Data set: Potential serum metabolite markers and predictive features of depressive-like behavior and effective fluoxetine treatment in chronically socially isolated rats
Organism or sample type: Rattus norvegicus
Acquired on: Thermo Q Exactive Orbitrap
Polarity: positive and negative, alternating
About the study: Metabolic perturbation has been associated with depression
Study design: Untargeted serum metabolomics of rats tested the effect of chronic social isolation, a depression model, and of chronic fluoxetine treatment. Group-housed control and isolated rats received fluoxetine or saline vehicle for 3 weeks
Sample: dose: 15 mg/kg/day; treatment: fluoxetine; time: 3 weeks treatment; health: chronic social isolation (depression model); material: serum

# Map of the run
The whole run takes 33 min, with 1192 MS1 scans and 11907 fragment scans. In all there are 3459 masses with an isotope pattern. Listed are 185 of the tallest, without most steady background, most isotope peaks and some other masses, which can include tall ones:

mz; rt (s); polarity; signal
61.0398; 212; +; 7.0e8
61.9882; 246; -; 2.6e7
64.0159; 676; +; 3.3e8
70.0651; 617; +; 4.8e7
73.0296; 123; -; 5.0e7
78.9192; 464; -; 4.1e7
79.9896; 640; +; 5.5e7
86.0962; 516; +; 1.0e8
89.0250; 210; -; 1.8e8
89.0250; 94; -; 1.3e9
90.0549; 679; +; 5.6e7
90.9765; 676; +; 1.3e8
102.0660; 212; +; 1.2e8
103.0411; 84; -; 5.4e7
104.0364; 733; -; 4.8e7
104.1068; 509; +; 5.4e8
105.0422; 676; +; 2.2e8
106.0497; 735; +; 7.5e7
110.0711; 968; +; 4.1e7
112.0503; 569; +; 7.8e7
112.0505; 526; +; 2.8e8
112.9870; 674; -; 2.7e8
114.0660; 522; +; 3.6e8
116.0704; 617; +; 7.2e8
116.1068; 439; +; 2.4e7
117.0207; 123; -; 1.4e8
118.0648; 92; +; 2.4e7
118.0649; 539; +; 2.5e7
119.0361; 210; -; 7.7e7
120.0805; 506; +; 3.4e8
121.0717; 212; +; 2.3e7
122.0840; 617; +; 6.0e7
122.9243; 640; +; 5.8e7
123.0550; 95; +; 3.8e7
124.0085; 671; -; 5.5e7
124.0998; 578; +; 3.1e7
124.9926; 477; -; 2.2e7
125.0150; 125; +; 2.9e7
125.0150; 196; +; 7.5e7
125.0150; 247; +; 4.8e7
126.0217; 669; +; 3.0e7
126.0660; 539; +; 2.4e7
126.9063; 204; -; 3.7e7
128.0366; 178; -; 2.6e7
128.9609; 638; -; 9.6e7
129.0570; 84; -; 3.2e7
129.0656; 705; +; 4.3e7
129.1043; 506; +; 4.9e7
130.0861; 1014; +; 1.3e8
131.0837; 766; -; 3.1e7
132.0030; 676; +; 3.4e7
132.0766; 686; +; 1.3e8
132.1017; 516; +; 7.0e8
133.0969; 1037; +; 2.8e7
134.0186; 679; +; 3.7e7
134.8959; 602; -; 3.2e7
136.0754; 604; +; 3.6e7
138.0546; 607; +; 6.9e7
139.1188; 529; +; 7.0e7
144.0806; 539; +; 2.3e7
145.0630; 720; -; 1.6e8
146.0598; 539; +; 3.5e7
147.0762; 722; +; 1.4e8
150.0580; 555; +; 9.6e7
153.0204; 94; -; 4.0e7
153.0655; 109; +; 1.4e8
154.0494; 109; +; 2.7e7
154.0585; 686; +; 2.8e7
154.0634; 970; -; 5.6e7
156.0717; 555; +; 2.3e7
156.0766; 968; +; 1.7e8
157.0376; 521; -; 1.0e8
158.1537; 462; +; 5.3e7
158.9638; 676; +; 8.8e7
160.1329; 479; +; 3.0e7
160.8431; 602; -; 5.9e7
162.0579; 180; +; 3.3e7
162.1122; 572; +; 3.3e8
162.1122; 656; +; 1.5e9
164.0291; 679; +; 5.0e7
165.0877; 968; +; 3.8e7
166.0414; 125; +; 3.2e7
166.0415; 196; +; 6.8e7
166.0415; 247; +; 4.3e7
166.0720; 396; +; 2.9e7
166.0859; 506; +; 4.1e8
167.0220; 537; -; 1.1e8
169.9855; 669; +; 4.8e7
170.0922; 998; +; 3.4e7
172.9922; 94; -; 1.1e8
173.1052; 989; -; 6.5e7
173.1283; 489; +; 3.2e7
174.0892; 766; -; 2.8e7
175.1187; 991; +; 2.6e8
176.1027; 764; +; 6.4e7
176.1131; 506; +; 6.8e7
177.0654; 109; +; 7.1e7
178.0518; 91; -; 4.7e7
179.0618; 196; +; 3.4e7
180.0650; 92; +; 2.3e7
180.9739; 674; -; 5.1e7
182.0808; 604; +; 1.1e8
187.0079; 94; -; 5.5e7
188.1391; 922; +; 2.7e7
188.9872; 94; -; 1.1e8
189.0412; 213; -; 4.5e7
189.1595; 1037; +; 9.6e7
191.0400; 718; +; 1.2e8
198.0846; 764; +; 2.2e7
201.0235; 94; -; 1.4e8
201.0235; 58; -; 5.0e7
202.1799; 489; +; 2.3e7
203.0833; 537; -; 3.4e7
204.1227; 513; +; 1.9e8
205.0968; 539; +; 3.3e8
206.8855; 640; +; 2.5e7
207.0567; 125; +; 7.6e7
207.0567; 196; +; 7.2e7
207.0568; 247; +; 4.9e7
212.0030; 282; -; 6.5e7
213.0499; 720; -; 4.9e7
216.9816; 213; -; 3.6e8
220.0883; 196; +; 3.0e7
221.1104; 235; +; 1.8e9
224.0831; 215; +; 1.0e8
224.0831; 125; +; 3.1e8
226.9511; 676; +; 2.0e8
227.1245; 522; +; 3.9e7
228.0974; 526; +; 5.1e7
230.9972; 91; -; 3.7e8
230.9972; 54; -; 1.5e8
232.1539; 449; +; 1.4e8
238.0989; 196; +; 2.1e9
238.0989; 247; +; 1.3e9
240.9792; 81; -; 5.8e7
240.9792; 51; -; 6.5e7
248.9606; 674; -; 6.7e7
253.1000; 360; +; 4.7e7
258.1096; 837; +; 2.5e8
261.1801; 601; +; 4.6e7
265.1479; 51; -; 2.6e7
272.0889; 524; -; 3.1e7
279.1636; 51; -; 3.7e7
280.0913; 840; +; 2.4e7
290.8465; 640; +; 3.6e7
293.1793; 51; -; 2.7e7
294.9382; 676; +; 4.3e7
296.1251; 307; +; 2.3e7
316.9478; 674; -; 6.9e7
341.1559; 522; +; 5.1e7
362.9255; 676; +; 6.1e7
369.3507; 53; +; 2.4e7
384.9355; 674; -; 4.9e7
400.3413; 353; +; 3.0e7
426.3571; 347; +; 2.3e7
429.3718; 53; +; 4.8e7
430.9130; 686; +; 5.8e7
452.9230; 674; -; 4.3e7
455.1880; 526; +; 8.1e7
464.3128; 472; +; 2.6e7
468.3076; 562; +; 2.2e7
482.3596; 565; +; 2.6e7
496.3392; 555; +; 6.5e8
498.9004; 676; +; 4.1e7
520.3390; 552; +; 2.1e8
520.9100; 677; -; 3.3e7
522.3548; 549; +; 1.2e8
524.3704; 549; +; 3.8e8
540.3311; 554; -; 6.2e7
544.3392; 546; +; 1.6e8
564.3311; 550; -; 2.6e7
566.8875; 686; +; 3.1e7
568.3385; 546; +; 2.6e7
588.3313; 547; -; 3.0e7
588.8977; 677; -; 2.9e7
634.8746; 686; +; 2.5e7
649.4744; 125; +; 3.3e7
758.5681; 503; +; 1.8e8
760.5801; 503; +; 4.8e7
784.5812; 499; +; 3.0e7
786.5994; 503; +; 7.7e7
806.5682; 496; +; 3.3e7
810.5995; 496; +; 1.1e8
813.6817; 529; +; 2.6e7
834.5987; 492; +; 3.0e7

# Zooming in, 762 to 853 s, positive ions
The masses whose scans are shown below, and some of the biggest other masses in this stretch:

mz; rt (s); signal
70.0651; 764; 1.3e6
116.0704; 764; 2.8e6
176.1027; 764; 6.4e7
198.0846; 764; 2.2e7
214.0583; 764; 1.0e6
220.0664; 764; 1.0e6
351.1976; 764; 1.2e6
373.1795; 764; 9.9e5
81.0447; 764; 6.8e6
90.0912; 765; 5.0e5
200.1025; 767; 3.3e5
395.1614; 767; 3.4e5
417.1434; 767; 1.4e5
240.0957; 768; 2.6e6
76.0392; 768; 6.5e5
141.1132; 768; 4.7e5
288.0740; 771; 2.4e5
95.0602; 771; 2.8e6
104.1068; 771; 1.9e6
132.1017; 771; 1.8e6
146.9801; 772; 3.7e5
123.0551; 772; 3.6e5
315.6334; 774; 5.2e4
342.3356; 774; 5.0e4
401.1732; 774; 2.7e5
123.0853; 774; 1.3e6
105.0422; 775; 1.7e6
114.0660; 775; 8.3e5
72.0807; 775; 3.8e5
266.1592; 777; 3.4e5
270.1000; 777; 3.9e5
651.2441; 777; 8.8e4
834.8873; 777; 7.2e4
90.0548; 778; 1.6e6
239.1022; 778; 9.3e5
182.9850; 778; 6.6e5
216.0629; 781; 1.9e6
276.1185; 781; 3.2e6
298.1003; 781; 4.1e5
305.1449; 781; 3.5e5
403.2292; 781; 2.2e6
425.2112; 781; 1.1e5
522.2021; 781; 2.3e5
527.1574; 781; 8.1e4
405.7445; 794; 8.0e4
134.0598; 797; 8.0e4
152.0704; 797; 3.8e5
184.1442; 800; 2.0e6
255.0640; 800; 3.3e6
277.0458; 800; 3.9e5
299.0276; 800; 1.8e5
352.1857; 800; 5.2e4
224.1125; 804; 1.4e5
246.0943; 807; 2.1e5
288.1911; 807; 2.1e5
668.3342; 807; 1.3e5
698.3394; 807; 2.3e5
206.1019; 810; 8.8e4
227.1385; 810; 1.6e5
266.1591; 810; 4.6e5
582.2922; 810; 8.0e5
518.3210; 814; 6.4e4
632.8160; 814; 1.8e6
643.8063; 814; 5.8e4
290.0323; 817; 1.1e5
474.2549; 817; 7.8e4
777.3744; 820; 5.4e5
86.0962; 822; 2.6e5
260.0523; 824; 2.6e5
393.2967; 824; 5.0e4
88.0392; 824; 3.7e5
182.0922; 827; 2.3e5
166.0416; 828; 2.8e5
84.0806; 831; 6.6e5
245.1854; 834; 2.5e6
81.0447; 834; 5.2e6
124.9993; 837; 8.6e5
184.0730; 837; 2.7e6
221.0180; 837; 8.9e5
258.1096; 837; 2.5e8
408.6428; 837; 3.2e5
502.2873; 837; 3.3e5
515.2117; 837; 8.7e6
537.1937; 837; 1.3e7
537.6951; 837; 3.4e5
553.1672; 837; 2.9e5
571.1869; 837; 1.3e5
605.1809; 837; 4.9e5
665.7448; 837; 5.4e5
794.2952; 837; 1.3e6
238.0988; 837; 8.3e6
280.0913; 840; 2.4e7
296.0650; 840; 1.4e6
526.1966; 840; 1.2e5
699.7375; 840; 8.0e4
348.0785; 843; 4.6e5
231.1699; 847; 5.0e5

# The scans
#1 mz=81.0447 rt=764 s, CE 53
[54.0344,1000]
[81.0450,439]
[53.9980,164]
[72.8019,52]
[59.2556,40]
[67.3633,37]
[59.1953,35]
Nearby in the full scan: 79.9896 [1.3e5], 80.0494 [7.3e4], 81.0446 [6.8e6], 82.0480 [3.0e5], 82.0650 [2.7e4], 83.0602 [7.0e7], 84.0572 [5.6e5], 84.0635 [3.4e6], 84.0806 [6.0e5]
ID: Likely formula C4H4N2 ([M+H]+, ion C4H5N2+). Confidence 0.88.
Chance of each structure for C4H4N2 [M+H]+: 0.29 Pyrimidine, c1cncnc1; 0.07 Pyridazine, c1ccnnc1; 0.07 Pyrazine, c1cnccn1; 0.57 something else
Fragment ions: 54.0344 C3H4N+; 81.0450 C4H5N2+ precursor

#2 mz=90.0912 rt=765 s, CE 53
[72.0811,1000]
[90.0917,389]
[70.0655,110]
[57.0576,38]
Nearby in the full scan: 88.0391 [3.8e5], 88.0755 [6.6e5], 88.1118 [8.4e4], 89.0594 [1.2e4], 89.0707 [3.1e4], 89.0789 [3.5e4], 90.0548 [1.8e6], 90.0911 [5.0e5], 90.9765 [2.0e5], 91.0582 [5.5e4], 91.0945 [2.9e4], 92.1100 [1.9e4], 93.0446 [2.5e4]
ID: Tentatively Dimethylethanolamine, CN(C)CCO (C4H11NO, [M+H]+). Confidence 0.58. Likely class: Organonitrogen compounds. The spectrum may be mixed.
Chance of each structure for C4H11NO [M+H]+: 0.58 Dimethylethanolamine, CN(C)CCO; 0.42 something else
Fragment ions: 72.0811 C4H10N+; 90.0917 C4H12NO+ precursor

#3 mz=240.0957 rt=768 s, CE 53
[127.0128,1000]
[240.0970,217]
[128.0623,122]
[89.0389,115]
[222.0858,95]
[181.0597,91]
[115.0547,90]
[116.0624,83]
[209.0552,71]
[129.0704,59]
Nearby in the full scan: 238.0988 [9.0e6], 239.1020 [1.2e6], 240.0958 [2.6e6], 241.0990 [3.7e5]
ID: Ion formula C13H17ClNO+; adduct and structure open. What was isolated is the M+2 isotope of that ion.

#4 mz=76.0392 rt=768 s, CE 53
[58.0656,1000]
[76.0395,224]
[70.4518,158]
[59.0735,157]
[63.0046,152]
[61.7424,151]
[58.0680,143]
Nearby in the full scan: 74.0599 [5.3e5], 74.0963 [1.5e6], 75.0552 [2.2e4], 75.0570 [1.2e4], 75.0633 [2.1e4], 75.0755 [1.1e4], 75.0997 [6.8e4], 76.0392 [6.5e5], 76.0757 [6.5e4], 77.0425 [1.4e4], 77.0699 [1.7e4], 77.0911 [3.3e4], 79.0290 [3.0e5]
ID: Ion formula C2H6NO2+; adduct and structure open. Some main peaks are unassigned, so the spectrum may be mixed.

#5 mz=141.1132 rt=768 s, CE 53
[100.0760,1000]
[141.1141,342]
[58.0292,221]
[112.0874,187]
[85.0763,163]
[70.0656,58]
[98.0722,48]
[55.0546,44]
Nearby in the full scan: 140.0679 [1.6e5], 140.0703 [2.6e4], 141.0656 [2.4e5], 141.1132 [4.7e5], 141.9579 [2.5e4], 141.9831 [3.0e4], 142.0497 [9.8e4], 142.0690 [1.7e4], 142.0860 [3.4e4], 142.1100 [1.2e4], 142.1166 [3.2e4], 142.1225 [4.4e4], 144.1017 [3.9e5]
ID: Ion formula C6H13N4+; adduct and structure open. Some main peaks are unassigned, so the spectrum may be mixed.

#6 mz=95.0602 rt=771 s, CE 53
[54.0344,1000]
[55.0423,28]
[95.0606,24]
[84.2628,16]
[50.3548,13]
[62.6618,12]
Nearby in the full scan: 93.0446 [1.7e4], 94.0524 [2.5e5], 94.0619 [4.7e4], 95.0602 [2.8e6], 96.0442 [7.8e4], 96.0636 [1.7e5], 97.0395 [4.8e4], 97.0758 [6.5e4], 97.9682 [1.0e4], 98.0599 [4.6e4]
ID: Ion formula C5H7N2+; adduct and structure open. Confidence 1.00.
Fragment ions: 54.0344 C3H4N+; 95.0606 C5H7N2+ precursor

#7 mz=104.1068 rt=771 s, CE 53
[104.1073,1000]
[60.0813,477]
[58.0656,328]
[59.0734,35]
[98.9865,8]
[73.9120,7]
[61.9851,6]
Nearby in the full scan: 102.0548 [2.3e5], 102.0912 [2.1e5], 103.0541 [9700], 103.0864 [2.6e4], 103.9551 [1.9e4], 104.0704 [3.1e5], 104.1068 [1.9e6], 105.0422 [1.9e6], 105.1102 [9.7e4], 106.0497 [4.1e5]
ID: Tentatively Choline, C[N+](C)(C)CCO (C5H14NO, [M]+). Confidence 0.58. Likely class: Organonitrogen compounds.
Chance of each structure for C5H14NO [M]+: 0.58 Choline, C[N+](C)(C)CCO; 0.42 something else
Fragment ions: 58.0656 C3H8N+; 60.0813 C3H10N+; 104.1073 C5H14NO+ precursor

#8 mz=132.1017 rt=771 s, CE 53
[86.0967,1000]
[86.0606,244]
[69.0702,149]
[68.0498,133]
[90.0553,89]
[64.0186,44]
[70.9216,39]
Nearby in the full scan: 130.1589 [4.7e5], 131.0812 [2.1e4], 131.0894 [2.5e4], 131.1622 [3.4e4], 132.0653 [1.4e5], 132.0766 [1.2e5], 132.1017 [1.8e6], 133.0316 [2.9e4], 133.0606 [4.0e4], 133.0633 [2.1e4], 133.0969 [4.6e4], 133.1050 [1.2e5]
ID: [M+H]+ of C6H13NO2; a weak lead is Leucine, CC(C)CC(N)C(=O)O or something close to it. Confidence 0.54. Likely class: Carboxylic acids and derivatives.
Fragment ions: 68.0498 C4H6N+; 69.0702 C5H9+; 86.0606 C4H8NO+; 86.0967 C5H12N+; 90.0553 C3H8NO2+

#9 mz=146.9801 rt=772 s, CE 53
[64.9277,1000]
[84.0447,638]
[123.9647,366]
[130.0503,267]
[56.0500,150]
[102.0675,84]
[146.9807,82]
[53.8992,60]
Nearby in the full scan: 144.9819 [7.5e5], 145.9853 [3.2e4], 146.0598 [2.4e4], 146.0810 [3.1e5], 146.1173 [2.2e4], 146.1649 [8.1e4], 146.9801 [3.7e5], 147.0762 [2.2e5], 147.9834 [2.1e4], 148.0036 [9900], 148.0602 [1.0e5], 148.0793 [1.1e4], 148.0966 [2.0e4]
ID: Formula: undetermined. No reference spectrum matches.

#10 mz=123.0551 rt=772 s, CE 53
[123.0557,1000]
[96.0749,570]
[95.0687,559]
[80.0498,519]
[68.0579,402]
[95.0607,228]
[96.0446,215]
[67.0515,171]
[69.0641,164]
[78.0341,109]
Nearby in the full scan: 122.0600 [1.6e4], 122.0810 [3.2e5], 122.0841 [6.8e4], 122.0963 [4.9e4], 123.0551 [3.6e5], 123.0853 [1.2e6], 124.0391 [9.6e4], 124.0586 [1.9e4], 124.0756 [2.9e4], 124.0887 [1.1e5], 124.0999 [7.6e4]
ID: Ion formula C6H7N2O+; adduct and structure open. The spectrum may be mixed.

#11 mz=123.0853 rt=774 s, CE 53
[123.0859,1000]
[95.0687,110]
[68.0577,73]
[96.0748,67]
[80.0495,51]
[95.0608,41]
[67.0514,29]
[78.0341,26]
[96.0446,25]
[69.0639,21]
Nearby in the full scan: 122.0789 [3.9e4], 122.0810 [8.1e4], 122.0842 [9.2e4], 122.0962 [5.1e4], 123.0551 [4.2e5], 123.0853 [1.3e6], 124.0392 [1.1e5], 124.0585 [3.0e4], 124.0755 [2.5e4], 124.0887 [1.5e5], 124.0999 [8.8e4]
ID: Neutral losses: HCN to 96.0748. Formula: undetermined. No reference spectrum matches.

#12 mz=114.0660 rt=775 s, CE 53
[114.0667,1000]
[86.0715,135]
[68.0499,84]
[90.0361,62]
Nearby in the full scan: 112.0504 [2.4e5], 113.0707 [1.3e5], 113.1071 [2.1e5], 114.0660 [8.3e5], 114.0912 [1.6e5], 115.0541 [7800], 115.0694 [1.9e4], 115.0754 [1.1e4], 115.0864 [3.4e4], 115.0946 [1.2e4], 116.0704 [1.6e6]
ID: Likely formula C4H7N3O ([M+H]+, ion C4H8N3O+).

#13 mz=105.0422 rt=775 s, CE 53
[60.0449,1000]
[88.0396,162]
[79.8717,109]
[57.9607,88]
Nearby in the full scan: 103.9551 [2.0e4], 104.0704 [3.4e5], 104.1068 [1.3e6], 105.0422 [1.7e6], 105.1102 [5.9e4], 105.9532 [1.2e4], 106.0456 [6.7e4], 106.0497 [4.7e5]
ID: Ion formula C4H6N2Na+; adduct and structure open. Another ion of the same compound would help confirm this. Some main peaks are unassigned, so the spectrum may be mixed.

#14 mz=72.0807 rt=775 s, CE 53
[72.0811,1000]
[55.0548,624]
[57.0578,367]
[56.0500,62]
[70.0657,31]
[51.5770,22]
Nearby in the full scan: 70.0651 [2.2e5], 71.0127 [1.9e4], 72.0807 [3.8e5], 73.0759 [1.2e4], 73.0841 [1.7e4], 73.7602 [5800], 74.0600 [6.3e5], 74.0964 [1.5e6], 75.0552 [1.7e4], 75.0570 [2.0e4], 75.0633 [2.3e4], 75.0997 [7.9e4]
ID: Ion formula C4H10N+; adduct and structure open. Confidence 1.00.
Fragment ions: 55.0548 C4H7+; 56.0500 C3H6N+; 72.0811 C4H10N+ precursor

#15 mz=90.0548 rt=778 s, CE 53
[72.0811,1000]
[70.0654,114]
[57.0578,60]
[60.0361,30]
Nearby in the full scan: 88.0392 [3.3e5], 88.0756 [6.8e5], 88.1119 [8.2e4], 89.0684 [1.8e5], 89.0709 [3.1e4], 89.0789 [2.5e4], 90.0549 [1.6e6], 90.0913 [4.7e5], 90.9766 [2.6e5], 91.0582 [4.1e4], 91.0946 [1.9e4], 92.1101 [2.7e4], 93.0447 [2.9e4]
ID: Tentative composition C3H8NO2+. Some main peaks are unassigned, so the spectrum may be mixed.

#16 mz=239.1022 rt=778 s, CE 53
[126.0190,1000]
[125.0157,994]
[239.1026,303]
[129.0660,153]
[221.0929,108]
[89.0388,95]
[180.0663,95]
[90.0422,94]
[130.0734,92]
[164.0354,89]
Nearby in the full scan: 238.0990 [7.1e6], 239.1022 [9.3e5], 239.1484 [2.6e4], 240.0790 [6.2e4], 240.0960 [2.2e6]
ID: Ion formula C13H17ClNO+; adduct and structure open. What was isolated is the M+1 isotope of that ion.

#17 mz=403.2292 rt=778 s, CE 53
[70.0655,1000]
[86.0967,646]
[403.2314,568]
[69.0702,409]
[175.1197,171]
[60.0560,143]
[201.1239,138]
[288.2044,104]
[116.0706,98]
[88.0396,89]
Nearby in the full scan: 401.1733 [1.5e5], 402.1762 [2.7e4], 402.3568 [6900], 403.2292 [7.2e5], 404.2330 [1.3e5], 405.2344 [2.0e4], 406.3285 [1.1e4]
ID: [M+H]+ of C16H30N6O6; a weak lead is Asp-Ile-Arg, CCC(C)C(NC(=O)C(N)CC(=O)O)C(=O)NC(CCCN=C(N)N)C(=O)O or something close to it. Confidence 0.54. Likely class: Polypeptides.
Fragment ions: 69.0702 C5H9+; 70.0655 C4H8N+; 86.0967 C5H12N+; 88.0396 C3H6NO2+; 116.0706 C5H10NO2+; 175.1197 C6H15N4O2+; 201.1239 C9H17N2O3+; 288.2044 C12H26N5O3+; 403.2314 C16H31N6O6+ precursor

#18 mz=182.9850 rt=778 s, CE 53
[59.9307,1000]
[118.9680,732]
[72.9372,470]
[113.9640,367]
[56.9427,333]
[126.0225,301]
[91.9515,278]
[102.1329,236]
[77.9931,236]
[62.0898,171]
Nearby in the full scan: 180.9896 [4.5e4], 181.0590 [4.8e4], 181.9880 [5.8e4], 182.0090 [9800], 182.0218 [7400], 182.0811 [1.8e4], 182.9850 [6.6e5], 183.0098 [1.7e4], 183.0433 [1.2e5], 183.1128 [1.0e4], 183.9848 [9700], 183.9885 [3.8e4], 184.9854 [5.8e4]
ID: Likely inorganic or metal-containing ion. Confidence 0.80.

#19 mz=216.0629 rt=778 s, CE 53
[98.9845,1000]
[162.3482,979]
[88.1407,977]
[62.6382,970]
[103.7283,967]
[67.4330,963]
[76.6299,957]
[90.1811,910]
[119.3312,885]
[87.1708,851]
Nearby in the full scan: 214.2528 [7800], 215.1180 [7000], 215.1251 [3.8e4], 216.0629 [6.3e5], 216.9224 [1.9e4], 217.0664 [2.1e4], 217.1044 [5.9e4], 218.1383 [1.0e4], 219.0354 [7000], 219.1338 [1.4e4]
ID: Ion formula C5H15NO6P+; adduct and structure open. A better scan would help confirm this. Some main peaks are unassigned, so the spectrum may be mixed.

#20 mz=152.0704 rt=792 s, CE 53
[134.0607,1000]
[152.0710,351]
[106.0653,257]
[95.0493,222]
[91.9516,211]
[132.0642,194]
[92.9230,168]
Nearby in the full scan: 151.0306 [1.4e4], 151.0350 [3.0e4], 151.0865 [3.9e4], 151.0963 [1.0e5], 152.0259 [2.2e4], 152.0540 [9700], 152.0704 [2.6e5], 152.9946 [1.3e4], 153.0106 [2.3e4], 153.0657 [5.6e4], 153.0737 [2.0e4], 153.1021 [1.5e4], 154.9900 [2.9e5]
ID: Likely formula C8H9NO2 ([M+H]+, ion C8H10NO2+). Confidence 0.95.
Chance of each structure for C8H9NO2 [M+H]+: 0.30 N-Methylanthranilic Acid, CNc1ccccc1C(=O)O; 0.06 2-Amino-3-methylbenzoic acid, Cc1cccc(C(=O)O)c1N; 0.64 something else
Fragment ions: 95.0493 C6H7O+; 106.0653 C7H8N+; 134.0607 C8H8NO+; 152.0710 C8H10NO2+ precursor

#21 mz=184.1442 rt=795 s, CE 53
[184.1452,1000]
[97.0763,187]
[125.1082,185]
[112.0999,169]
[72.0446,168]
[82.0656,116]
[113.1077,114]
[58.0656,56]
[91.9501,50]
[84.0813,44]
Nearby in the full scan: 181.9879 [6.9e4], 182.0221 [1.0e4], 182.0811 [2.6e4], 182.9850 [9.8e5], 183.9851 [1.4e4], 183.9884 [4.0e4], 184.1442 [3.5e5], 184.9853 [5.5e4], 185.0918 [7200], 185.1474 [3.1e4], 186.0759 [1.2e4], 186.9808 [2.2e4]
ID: Ion formula C9H18N3O+; adduct and structure open. Confidence 0.92.
Fragment ions: 58.0656 C3H8N+; 72.0446 C3H6NO+; 82.0656 C5H8N+; 84.0813 C5H10N+; 97.0763 C5H9N2+; 113.1077 C6H13N2+; 125.1082 C7H13N2+; 184.1452 C9H18N3O+ precursor

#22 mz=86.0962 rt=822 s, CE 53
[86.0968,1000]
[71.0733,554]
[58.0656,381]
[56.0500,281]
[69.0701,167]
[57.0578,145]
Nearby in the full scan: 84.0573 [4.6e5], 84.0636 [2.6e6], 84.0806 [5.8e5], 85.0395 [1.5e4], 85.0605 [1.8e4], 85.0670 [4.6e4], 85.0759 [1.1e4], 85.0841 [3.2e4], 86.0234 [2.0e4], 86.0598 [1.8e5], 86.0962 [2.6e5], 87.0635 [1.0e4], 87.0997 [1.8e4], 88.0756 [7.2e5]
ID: Ion formula C5H12N+; adduct and structure open. Confidence 1.00. Likely class: Organonitrogen compounds.
Fragment ions: 56.0500 C3H6N+; 58.0656 C3H8N+; 69.0701 C5H9+; 86.0968 C5H12N+ precursor

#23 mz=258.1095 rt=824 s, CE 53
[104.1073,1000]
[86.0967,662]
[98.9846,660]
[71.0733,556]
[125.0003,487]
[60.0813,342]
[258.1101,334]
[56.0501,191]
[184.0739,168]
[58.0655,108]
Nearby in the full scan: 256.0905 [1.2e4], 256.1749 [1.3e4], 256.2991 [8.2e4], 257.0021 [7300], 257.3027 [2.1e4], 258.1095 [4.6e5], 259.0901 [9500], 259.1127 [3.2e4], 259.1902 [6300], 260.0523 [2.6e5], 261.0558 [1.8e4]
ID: [M]+ of Glycero-3-phosphocholine (C8H21NO6P); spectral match. C[N+](C)(C)CCOP(=O)(O)OCC(O)CO. Belongs to Lipids and lipid-like molecules / Glycerophospholipids.
Fragment ions: 56.0501 C3H6N+; 58.0655 C3H8N+; 60.0813 C3H10N+; 86.0967 C5H12N+; 98.9846 H4O4P+; 104.1073 C5H14NO+; 125.0003 C2H6O4P+; 184.0739 C5H15NO4P+; 258.1101 C8H21NO6P+ precursor

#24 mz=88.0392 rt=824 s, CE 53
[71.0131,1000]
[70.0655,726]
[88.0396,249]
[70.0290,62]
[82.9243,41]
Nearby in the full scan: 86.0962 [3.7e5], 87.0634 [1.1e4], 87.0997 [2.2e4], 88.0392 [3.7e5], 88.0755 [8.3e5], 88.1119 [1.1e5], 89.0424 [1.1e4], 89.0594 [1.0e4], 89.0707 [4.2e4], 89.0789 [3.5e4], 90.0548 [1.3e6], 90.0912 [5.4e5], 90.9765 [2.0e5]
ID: Ion formula C3H6NO2+; adduct and structure open. Confidence 1.00.
Fragment ions: 70.0290 C3H4NO+; 71.0131 C3H3O2+; 88.0396 C3H6NO2+ precursor

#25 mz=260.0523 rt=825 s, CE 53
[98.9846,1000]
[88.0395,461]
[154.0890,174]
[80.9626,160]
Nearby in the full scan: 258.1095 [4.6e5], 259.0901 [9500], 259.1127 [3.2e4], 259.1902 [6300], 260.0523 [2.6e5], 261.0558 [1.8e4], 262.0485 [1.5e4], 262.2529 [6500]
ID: Tentatively glycero-3-phosphoserine, NC(COP(=O)(O)OCC(O)CO)C(=O)O (C6H14NO8P, [M+H]+). Confidence 0.69.
Chance of each structure for C6H14NO8P [M+H]+: 0.69 glycero-3-phosphoserine, NC(COP(=O)(O)OCC(O)CO)C(=O)O; 0.09 NC(COP(=O)(O)OC(CO)CO)C(=O)O; 0.22 something else
Fragment ions: 88.0395 C3H6NO2+; 98.9846 H4O4P+

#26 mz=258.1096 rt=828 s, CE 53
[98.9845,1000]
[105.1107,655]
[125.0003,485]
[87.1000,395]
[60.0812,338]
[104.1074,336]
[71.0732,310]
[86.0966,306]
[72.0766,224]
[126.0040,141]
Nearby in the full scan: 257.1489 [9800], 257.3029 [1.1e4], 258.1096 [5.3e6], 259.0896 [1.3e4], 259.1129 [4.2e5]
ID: Ion formula C8H21NO6P+; adduct and structure open. Confidence 1.00. Likely class: Glycerophospholipids.
Fragment ions: 60.0812 C3H10N+; 86.0966 C5H12N+; 98.9845 H4O4P+; 104.1074 C5H14NO+; 125.0003 C2H6O4P+

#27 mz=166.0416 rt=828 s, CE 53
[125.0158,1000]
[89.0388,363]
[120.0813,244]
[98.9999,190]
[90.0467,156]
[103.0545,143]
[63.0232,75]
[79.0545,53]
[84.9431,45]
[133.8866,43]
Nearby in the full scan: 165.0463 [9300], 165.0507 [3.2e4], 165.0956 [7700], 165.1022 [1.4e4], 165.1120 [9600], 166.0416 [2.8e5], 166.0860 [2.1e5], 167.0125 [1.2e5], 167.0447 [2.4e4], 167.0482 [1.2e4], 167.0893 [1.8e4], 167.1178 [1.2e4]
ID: Ion formula C9H9ClN+; adduct and structure open. Confidence 0.99. Likely class: Benzene and substituted derivatives.
Fragment ions: 63.0232 C5H3+; 79.0545 C6H7+; 89.0388 C7H5+; 90.0467 C7H6+•; 98.9999 C5H4Cl+; 103.0545 C8H7+; 125.0158 C7H6Cl+

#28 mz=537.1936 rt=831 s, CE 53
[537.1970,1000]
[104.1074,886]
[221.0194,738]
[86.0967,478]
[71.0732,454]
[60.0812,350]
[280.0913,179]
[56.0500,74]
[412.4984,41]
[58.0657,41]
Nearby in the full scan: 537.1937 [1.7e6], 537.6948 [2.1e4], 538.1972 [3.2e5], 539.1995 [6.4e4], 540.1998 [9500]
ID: Elutes with scan 26, and the two masses fit one molecule, C8H20NO6P, as [M+H]+ there and [2M+Na]+ here. The ion is then C16H40N2NaO12P2+.
Fragment ions: 56.0500 C3H6N+; 58.0657 C3H8N+; 60.0812 C3H10N+; 86.0967 C5H12N+; 104.1074 C5H14NO+; 537.1970 C16H40N2NaO12P2+ precursor

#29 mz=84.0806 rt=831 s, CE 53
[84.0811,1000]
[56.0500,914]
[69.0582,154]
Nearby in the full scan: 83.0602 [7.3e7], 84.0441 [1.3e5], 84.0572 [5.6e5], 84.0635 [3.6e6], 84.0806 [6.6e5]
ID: Ion formula C5H10N+; adduct and structure open. May be an in-source fragment. Confidence 1.00.
Fragment ions: 56.0500 C3H6N+; 84.0811 C5H10N+ precursor

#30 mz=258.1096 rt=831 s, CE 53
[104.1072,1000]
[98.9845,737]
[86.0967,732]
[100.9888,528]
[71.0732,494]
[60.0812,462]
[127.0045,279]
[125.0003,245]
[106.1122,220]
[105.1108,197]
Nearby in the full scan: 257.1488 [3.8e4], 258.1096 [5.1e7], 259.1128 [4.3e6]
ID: [M]+ of C8H21NO6P. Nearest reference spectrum Glycero-3-phosphocholine, C[N+](C)(C)CCOP(=O)(O)OCC(O)CO; the fit is partial, so an isomer is as likely. (Glycerophospholipids).
Fragment ions: 60.0812 C3H10N+; 86.0967 C5H12N+; 98.9845 H4O4P+; 104.1072 C5H14NO+; 125.0003 C2H6O4P+

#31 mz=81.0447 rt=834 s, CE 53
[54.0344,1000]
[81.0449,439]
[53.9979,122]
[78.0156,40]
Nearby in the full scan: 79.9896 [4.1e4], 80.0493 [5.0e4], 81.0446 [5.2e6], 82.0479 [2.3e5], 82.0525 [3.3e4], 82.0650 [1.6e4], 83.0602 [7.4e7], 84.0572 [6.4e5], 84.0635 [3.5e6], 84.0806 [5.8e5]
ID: Ion formula C4H5N2+; adduct and structure open. Confidence 0.99.
Chance of each structure for C4H4N2 [M+H]+: 0.08 Pyrimidine, c1cncnc1; 0.08 Pyrazine, c1cnccn1; 0.84 something else
Fragment ions: 54.0344 C3H4N+; 81.0449 C4H5N2+ precursor

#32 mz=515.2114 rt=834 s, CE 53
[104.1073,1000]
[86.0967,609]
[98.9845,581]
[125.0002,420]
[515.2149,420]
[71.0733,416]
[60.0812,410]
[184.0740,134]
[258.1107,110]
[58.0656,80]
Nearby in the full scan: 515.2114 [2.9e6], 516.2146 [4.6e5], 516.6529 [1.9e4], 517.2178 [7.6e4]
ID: Appears at about the same time as scan 26, and together they fit one molecule, C8H20NO6P, as [M+H]+ there and [2M+H]+ here. That would make the ion C16H41N2O12P2+.
Fragment ions: 58.0656 C3H8N+; 60.0812 C3H10N+; 86.0967 C5H12N+; 98.9845 H4O4P+; 104.1073 C5H14NO+; 125.0002 C2H6O4P+; 184.0740 C5H15NO4P+; 258.1107 C8H21NO6P+; 515.2149 C16H41N2O12P2+ precursor

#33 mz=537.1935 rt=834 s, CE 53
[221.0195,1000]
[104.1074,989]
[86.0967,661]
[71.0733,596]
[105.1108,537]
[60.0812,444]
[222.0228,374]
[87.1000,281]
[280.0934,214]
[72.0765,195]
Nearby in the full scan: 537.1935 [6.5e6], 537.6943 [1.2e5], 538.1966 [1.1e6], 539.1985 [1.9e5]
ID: Appears at about the same time as scan 26, and the two masses fit one molecule, C8H20NO6P, as [M+H]+ there and [2M+Na]+ here. The ion is then C16H40N2NaO12P2+.
Fragment ions: 60.0812 C3H10N+; 86.0967 C5H12N+; 104.1074 C5H14NO+; 280.0934 C8H20NNaO6P+

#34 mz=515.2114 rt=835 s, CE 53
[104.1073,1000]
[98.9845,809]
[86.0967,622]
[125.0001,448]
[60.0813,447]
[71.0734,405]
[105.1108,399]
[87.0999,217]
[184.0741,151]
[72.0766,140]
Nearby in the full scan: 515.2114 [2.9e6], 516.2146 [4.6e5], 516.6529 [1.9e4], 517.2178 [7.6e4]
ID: Appears at about the same time as scan 26, and the two masses fit one molecule, C8H20NO6P, as [M+H]+ there and [2M+H]+ here. That would make the ion C16H41N2O12P2+.
Fragment ions: 60.0813 C3H10N+; 86.0967 C5H12N+; 98.9845 H4O4P+; 104.1073 C5H14NO+; 125.0001 C2H6O4P+; 184.0741 C5H15NO4P+

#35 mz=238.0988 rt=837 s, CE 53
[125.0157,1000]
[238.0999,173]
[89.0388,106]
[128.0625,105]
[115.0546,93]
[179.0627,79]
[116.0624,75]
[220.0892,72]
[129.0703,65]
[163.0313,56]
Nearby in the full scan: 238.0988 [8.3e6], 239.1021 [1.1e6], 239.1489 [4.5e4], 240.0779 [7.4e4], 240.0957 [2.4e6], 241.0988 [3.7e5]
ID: Ketamine, C13H16ClNO, [M+H]+, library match (level 2). SMILES CNC1(c2ccccc2Cl)CCCCC1=O. Belongs to Benzenoids > Benzene and substituted derivatives.
Fragment ions: 89.0388 C7H5+; 115.0546 C9H7+; 125.0157 C7H6Cl+ chlorobenzyl; 128.0625 C10H8+•; 129.0703 C10H9+; 163.0313 C10H8Cl+; 238.0999 C13H17ClNO+ precursor

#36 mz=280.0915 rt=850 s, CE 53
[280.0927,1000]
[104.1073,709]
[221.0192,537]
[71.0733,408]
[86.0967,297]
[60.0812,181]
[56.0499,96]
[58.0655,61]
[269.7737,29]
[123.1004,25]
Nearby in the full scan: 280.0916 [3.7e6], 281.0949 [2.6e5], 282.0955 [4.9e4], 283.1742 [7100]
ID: This mass peaks at the same time as that of scan 26, and together they fit one molecule, C8H20NO6P, as [M+H]+ there and [M+Na]+ here. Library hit: Glycero-3-phosphocholine; C8H20NO6P; [M+Na]+; C[N+](C)(C)CCOP(=O)([O-])OCC(O)CO. (Lipids and lipid-like molecules > Glycerophospholipids).
Fragment ions: 58.0655 C3H8N+ dimethyliminium; 60.0812 C3H10N+ protonated trimethylamine; 86.0967 C5H12N+; 104.1073 C5H14NO+ choline; 221.0192 C5H11NaO6P+ (piece *CCOP(=O)([O-])OCC(O)CO); 280.0927 C8H20NNaO6P+ precursor

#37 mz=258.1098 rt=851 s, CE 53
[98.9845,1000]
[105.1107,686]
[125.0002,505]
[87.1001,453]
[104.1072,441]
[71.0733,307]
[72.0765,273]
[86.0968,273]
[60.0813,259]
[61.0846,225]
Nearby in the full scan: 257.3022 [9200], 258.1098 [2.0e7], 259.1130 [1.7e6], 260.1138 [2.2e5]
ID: Comes out with scan 36, and the two masses fit one molecule, C8H20NO6P, as [M+Na]+ there and [M+H]+ here. That would make the ion C8H21NO6P+.
Fragment ions: 60.0813 C3H10N+; 86.0968 C5H12N+; 98.9845 H4O4P+; 104.1072 C5H14NO+; 125.0002 C2H6O4P+

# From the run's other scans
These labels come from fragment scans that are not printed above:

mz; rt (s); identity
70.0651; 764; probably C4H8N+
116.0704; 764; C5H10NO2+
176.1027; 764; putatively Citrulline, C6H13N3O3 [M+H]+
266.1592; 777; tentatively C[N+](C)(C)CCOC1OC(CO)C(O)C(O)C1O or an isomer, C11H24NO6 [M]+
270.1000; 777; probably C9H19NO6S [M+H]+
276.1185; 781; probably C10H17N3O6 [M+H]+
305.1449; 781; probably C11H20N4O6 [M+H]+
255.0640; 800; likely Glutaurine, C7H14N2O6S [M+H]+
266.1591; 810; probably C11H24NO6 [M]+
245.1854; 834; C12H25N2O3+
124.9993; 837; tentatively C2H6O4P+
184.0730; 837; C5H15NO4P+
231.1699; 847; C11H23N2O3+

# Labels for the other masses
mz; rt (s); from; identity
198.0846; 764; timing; probably [M+Na]+ of the molecule that gives 176.1027 (putatively Citrulline)
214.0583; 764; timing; probably [M+K]+ of the molecule that gives 176.1027 (putatively Citrulline)
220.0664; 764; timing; probably [M+2Na-H]+ of the molecule that gives 176.1027 (putatively Citrulline)
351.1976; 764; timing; probably [2M+H]+ of the molecule that gives 176.1027 (putatively Citrulline)
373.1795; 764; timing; probably [2M+Na]+ of the molecule that gives 176.1027 (putatively Citrulline)
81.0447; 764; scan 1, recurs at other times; probably C4H4N2 [M+H]+ (perhaps background, or a peak's tail)
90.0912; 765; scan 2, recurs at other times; tentatively Dimethylethanolamine, C4H11NO [M+H]+ (the spectrum may be mixed) (perhaps background, or a peak's tail)
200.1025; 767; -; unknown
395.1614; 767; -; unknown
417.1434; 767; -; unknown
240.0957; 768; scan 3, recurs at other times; perhaps an isotope peak of C13H17ClNO+ (perhaps background, or a peak's tail)
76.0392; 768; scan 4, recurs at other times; probably C2H6NO2+ (the spectrum may be mixed) (perhaps background, or a peak's tail)
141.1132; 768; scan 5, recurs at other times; probably C6H13N4+ (the spectrum may be mixed) (perhaps background, or a peak's tail)
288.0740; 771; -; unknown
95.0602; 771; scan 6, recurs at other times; C5H7N2+ (perhaps background, or a peak's tail)
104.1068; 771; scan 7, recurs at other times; tentatively Choline, C5H14NO [M]+ (perhaps background, or a peak's tail)
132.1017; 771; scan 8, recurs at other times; tentatively Leucine or an isomer, C6H13NO2 [M+H]+ (perhaps background, or a peak's tail)
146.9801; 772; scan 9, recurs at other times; unknown (perhaps background, or a peak's tail)
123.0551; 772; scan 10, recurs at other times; probably C6H7N2O+ (the spectrum may be mixed) (perhaps background, or a peak's tail)
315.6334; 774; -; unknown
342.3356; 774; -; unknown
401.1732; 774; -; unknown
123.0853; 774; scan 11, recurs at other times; unknown (perhaps background, or a peak's tail)
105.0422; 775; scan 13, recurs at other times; probably C4H6N2Na+ (the spectrum may be mixed) (perhaps background, or a peak's tail)
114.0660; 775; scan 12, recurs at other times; probably C4H7N3O [M+H]+ (perhaps background, or a peak's tail)
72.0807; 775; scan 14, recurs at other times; C4H10N+ (perhaps background, or a peak's tail)
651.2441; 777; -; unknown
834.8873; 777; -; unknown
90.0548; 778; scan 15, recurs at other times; tentatively C3H8NO2+ (the spectrum may be mixed) (perhaps background, or a peak's tail)
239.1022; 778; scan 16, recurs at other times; perhaps an isotope peak of C13H17ClNO+ (perhaps background, or a peak's tail)
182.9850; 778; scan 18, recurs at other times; probably an inorganic or metal-containing ion (perhaps background, or a peak's tail)
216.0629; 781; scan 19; probably C5H15NO6P+ (the spectrum may be mixed)
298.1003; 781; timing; probably [M+Na]+ of the molecule that gives 276.1185 (C10H17N3O6)
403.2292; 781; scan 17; tentatively Asp-Ile-Arg or an isomer, C16H30N6O6 [M+H]+
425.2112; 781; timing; probably [M+Na]+ of the molecule that gives 403.2292 (tentatively Asp-Ile-Arg or an isomer)
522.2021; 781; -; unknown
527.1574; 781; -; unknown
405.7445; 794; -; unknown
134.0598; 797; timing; probably [M+H-H2O]+ of the molecule that gives 152.0704 (C8H9NO2)
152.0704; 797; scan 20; probably C8H9NO2 [M+H]+
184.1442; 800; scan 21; C9H18N3O+
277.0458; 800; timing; probably [M+Na]+ of the molecule that gives 255.0640 (likely Glutaurine)
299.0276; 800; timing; probably [M+2Na-H]+ of the molecule that gives 255.0640 (likely Glutaurine)
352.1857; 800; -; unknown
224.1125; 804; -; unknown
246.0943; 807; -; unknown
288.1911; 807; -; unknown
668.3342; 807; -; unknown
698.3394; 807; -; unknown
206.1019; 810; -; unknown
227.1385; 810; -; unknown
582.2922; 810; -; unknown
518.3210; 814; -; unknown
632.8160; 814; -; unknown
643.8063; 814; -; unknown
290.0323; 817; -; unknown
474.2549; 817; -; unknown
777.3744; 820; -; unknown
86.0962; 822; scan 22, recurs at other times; C5H12N+ (perhaps background, or a peak's tail)
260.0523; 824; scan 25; tentatively glycero-3-phosphoserine, C6H14NO8P [M+H]+
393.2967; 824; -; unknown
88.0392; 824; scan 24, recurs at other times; C3H6NO2+ (perhaps background, or a peak's tail)
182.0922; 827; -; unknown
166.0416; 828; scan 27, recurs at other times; C9H9ClN+ (perhaps background, or a peak's tail)
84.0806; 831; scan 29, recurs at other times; C5H10N+ (perhaps background, or a peak's tail)
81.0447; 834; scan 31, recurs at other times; C4H5N2+ (perhaps background, or a peak's tail)
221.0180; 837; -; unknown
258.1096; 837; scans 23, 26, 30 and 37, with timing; putatively Glycero-3-phosphocholine, C8H21NO6P [M]+, though it may just be [M+H]+ of the molecule that gives 280.0913 (putatively Glycero-3-phosphocholine)
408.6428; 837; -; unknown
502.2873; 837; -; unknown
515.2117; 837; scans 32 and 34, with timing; probably [2M+H]+ of the molecule that gives 280.0913 (putatively Glycero-3-phosphocholine)
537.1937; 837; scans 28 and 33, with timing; probably [2M+Na]+ of the molecule that gives 280.0913 (putatively Glycero-3-phosphocholine)
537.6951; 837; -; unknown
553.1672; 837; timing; probably [2M+K]+ of the molecule that gives 280.0913 (putatively Glycero-3-phosphocholine)
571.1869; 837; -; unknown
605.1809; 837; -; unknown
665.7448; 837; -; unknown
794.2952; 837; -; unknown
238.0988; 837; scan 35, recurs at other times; putatively Ketamine, C13H16ClNO [M+H]+ (perhaps background, or a peak's tail)
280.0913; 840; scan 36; putatively Glycero-3-phosphocholine, C8H20NO6P [M+Na]+
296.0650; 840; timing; probably [M+K]+ of the molecule that gives 280.0913 (putatively Glycero-3-phosphocholine)
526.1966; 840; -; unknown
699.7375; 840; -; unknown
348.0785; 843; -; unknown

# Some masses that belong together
- At 764 s, 6 masses probably come from one molecule, putatively Citrulline (C6H13N3O3): 176.1027 [M+H]+, 198.0846 [M+Na]+, 214.0583 [M+K]+, 220.0664 [M+2Na-H]+, 351.1976 [2M+H]+ and 373.1795 [2M+Na]+.
- At 781 s, 2 masses probably come from one molecule, tentatively Asp-Ile-Arg or an isomer (C16H30N6O6): 403.2292 [M+H]+ and 425.2112 [M+Na]+.
- At 781 s, 2 masses probably come from one molecule, C10H17N3O6: 276.1185 [M+H]+ and 298.1003 [M+Na]+.
- At 797 s, 2 masses probably come from one molecule, C8H9NO2: 152.0704 [M+H]+ and 134.0598 [M+H-H2O]+.
- At 800 s, 3 masses probably come from one molecule, likely Glutaurine (C7H14N2O6S): 255.0640 [M+H]+, 277.0458 [M+Na]+ and 299.0276 [M+2Na-H]+.
- At 840 s, 5 masses probably come from one molecule, putatively Glycero-3-phosphocholine (C8H20NO6P): 280.0913 [M+Na]+, 296.0650 [M+K]+, 515.2117 [2M+H]+, 537.1937 [2M+Na]+ and 553.1672 [2M+K]+.